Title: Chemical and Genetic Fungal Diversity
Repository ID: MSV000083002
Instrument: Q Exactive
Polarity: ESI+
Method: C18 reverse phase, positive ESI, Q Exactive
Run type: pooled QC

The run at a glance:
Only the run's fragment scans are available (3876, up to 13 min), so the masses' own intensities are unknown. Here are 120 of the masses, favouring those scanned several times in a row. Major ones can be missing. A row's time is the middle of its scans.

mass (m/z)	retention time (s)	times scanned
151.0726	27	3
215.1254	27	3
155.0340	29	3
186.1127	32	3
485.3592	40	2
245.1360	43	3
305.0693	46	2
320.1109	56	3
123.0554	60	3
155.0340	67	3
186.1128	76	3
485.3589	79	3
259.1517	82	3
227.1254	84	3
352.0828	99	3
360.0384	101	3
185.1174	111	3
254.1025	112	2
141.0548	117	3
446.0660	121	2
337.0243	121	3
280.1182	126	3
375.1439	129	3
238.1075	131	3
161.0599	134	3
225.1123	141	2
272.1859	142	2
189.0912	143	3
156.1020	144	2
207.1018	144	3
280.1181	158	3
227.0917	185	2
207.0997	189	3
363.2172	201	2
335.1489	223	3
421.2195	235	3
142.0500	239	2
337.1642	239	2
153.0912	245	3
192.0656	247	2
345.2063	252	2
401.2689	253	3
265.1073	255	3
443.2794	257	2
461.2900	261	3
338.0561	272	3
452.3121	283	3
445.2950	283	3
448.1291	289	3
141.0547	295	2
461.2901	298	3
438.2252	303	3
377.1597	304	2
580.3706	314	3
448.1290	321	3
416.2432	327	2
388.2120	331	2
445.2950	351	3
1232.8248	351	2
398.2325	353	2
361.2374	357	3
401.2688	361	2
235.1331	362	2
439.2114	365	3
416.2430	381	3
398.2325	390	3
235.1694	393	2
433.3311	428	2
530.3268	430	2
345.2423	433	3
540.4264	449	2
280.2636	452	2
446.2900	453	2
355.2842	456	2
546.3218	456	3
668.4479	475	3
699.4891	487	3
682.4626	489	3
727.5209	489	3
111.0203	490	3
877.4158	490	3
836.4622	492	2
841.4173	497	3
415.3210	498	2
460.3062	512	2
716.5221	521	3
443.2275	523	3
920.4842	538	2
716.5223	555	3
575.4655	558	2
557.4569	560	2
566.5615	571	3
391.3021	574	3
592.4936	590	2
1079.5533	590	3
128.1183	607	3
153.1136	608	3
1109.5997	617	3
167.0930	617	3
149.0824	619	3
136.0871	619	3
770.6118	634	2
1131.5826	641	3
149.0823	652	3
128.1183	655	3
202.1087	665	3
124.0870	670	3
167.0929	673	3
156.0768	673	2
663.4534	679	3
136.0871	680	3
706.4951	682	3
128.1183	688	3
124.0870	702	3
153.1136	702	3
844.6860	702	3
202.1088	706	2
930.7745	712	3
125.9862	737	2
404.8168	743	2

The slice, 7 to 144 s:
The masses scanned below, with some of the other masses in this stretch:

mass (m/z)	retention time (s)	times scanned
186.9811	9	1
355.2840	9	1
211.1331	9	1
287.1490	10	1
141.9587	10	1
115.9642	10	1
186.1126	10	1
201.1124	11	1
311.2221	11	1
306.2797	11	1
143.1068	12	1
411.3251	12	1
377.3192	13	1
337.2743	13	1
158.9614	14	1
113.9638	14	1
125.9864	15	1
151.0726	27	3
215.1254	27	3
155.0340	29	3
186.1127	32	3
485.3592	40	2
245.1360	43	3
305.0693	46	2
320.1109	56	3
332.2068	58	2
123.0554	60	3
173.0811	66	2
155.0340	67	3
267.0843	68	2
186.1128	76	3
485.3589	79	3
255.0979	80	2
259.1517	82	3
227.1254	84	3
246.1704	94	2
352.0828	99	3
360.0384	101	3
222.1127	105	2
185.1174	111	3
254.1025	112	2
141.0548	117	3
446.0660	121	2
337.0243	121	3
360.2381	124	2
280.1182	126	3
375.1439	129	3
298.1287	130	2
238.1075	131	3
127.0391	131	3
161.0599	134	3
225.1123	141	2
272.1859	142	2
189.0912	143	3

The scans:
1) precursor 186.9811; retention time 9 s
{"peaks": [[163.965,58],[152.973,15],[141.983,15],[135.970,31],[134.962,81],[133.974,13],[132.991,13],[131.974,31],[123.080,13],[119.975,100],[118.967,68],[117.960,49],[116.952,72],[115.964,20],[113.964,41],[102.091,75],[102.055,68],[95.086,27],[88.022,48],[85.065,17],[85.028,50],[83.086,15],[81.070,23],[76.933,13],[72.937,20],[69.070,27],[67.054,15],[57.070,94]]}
Reads as inorganic or metal-containing ion. A better scan would help confirm this. (p = 0.78)

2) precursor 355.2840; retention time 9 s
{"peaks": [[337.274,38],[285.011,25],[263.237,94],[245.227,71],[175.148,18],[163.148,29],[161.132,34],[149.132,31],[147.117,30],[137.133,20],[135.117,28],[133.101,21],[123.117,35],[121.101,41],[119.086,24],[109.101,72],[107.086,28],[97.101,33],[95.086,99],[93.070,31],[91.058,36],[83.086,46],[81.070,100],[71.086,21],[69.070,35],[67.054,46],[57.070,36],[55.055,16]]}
Precursor loses H2O to 337.274. Fragments: 263.237 C18H31O+, 109.101 C8H13+, 95.086 C7H11+, 81.070 C6H9+. Likely formula C21H38O4 ([M+H]+, ion C21H39O4+). (p = 0.97)

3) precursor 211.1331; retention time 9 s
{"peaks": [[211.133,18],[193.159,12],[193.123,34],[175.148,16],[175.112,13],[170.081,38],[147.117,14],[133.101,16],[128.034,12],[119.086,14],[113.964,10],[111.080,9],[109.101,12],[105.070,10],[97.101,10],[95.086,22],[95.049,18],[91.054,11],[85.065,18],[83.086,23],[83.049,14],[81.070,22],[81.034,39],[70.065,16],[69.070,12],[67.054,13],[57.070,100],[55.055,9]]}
Precursor loses H2O to 193.123, 2 H2O to 175.112, CH2O2 + H2O to 147.117. Small ions: 95.086 C7H11+, 83.086 C6H11+, 81.070 C6H9+, 81.034 C5H5O+, 57.070 C4H9+. No formula scored well. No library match.

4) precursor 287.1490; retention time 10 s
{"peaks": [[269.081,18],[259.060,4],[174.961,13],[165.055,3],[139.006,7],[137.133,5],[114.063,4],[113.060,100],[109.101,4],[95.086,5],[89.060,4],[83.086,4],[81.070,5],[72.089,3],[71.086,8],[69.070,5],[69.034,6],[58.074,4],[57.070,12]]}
Tentatively C=C(C)C(=O)OCCOCCOCCOC(=O)C(=C)C (C14H22O6, [M+H]+). (p = 0.55).
Chance of each structure for C14H22O6 [M+H]+: C=C(C)C(=O)OCCOCCOCCOC(=O)C(=C)C: 55% | none of these: 45%

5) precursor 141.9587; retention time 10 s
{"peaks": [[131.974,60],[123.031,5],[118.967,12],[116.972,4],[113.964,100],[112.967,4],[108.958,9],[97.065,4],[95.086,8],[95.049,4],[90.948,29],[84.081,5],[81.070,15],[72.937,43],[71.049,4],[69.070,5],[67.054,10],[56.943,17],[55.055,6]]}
Reads as inorganic or metal-containing ion. (p = 0.80)

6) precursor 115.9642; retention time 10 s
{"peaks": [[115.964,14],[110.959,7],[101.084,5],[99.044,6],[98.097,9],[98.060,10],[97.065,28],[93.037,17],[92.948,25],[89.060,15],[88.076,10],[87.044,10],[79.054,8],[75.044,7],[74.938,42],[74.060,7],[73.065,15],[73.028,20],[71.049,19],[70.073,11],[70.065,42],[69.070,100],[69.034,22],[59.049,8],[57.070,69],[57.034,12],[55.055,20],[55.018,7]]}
No formula scored well. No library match.

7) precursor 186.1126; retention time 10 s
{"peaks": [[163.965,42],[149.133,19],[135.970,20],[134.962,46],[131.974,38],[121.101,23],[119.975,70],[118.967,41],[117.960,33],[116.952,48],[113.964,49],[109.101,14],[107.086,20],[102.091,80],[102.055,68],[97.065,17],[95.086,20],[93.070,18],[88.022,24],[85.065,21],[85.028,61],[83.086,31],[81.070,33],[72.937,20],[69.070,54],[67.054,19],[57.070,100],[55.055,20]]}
Precursor loses C5H7NO3 to 57.070. Likely formula C9H15NO3 ([M+H]+, ion C9H16NO3+). (p = 0.89).
Chance of each structure for C9H15NO3 [M+H]+: 2-methyl-N-(3-oxobutanoyl)butanamide, CCC(C)C(=O)NC(=O)CC(C)=O: 4% | N-(3-oxobutanoyl)pentanamide, CCCCC(=O)NC(=O)CC(C)=O: 3% | CC(=O)CC(=O)NC(=O)CC(C)C (in silico): 3% | none of these: 90%

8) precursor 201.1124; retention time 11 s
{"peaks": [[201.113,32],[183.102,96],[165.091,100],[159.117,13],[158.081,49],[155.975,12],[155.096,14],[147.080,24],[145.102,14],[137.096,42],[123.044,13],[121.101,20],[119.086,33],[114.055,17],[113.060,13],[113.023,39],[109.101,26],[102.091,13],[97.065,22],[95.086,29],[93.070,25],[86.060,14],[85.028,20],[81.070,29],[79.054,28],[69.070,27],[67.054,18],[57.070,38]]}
Precursor loses H2O to 183.102, 2 H2O to 165.091, CH2O2 + H2O to 137.096, C5H8O4 to 69.070. Fragment formulas: 183.102 C10H15O3+, 165.091 C10H13O2+, 137.096 C9H13O+, 113.023 C5H5O3+. Likely formula C10H16O4 ([M+H]+, ion C10H17O4+). (p = 0.86)

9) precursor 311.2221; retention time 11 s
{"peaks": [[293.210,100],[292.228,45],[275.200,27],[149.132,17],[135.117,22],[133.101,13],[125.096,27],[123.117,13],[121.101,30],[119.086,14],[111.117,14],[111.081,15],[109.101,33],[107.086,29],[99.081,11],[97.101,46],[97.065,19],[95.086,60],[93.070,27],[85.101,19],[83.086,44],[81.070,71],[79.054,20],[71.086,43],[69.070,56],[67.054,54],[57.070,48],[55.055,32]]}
Precursor loses 2 H2O to 275.200. Ion formula C18H31O4+; adduct and structure open. (p = 1.00)

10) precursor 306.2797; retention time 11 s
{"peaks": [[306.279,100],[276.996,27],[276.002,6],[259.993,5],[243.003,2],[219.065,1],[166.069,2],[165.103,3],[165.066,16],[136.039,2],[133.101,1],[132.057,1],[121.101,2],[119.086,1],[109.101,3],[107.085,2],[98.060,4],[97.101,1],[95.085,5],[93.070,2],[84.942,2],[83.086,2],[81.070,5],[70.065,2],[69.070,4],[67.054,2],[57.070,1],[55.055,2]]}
Best ion formula, uncertain: C20H36NO+.

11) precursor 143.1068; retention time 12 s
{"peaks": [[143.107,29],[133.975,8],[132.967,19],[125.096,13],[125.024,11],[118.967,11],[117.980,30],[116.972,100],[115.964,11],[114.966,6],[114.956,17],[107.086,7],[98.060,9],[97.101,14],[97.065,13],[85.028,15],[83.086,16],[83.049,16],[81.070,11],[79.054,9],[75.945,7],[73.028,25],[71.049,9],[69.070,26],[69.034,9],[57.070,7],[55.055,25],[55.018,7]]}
Precursor loses H2O to 125.096, CH2O2 to 97.101, C2H6O to 97.065, C2H4O2 to 83.086. Likely formula C8H14O2 ([M+H]+, ion C8H15O2+).

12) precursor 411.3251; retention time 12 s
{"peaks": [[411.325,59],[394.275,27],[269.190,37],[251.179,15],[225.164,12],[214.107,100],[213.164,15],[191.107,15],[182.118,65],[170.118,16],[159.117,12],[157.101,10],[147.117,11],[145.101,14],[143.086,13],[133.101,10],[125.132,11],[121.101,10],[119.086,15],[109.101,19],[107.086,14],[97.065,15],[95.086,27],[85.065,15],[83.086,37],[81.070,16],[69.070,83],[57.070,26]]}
Ion formula C28H43O2+; adduct and structure open. A better scan would help confirm this. (p = 0.92)

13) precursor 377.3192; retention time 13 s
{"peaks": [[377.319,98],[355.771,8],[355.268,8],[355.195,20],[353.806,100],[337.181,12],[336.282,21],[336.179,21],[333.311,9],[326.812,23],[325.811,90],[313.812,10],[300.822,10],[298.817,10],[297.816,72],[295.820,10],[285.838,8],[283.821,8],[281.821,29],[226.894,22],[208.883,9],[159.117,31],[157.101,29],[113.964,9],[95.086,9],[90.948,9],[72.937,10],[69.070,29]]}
Best ion formula, uncertain: C28H41+. A better scan would help confirm this. Much of the strong signal is not assigned to this ion.

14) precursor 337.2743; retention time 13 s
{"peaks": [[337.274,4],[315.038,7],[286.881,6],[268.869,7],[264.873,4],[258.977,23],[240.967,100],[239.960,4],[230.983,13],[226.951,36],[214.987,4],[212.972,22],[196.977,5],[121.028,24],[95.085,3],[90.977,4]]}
Ion formula C21H37O3+; adduct and structure open. A better scan would help confirm this. Much of the strong signal is not assigned to this ion.

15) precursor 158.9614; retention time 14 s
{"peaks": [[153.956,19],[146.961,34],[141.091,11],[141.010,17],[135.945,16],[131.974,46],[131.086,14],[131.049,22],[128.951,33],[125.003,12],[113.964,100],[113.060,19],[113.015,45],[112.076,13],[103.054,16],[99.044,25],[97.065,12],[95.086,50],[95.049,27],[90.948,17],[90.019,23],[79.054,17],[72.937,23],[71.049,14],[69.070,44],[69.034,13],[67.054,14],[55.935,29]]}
Reads as salt cluster ion. A better scan would help confirm this. (p = 0.94)

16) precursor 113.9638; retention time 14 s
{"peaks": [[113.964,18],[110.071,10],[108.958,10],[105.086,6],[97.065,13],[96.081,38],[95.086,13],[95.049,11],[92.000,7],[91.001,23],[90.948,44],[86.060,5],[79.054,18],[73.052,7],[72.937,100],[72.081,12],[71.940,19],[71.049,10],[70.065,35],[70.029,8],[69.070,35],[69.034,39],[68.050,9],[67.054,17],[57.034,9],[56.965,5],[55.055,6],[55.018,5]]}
Likely iron adduct ion: FeC2H4NO+. A better scan would help confirm this. (p = 0.95)

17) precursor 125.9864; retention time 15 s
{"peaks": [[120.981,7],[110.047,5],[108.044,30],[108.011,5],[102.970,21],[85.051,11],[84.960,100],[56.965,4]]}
Likely calcium adduct ion: CaC3H4NO2+. (p = 0.65)

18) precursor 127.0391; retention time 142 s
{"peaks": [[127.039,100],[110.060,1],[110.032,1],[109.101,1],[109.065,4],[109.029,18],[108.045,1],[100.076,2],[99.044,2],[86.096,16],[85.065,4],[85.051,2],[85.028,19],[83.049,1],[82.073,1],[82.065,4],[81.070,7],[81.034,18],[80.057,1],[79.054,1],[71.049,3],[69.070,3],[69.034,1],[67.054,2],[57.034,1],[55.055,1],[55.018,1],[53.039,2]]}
Precursor loses H2O to 109.029, C2H2O to 85.028, CH2O2 to 81.034, C2H2O3 to 53.039. Small ions: 109.029 C6H5O2+, 85.028 C4H5O2+, 81.034 C5H5O+, 71.049 C4H7O+, 53.039 C4H5+. No formula scored well. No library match.

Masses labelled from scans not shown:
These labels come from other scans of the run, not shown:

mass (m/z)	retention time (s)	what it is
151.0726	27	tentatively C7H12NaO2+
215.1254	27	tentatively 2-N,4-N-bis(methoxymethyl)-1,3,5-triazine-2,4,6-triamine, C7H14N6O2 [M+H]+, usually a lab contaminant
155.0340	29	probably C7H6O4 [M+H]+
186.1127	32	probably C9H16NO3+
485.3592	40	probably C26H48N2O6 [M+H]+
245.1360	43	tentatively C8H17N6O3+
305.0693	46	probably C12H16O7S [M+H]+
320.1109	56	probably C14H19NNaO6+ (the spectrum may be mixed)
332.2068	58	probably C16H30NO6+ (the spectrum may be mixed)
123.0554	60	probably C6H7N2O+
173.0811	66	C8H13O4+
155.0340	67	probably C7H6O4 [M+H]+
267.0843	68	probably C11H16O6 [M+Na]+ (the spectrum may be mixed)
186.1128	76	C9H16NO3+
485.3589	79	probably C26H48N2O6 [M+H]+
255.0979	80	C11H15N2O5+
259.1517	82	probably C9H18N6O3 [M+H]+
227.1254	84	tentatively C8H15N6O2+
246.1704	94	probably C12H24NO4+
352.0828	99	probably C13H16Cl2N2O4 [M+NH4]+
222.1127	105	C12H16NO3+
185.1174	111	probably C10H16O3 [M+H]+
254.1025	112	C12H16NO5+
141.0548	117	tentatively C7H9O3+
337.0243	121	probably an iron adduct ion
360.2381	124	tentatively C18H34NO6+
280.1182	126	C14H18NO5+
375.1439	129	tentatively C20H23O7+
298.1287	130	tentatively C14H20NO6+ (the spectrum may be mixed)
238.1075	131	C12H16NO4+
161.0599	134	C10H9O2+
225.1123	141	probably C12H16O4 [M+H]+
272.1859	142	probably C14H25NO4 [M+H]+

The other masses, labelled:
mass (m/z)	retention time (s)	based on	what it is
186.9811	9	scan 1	probably an inorganic or metal-containing ion
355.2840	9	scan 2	probably C21H38O4 [M+H]+
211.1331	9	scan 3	no label
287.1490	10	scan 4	tentatively C=C(C)C(=O)OCCOCCOCCOC(=O)C(=C)C, C14H22O6 [M+H]+, usually a lab contaminant
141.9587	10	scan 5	probably an inorganic or metal-containing ion
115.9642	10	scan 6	no label
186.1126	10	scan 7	probably C9H15NO3 [M+H]+
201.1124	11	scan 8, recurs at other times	probably C10H16O4 [M+H]+ (perhaps background, or a peak's tail)
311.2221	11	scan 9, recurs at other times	C18H31O4+ (perhaps background, or a peak's tail)
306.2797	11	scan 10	tentatively C20H36NO+
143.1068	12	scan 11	probably C8H14O2 [M+H]+
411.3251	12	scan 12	probably C28H43O2+
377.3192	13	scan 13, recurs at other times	tentatively C28H41+ (the spectrum may be mixed) (perhaps background, or a peak's tail)
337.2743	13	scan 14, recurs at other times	probably C21H37O3+ (the spectrum may be mixed) (perhaps background, or a peak's tail)
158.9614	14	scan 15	probably a salt cluster ion
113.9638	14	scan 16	probably an iron adduct ion
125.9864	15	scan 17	probably a calcium adduct ion
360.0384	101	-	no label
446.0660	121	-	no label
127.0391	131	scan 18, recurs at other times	no label (perhaps background, or a peak's tail)
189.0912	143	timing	probably [M+H-2H2O]+ of the molecule that gives 225.1123 (C12H16O4)

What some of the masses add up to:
- At 141 s, 2 masses probably come from one molecule, C12H16O4: 225.1123 [M+H]+ and 189.0912 [M+H-2H2O]+.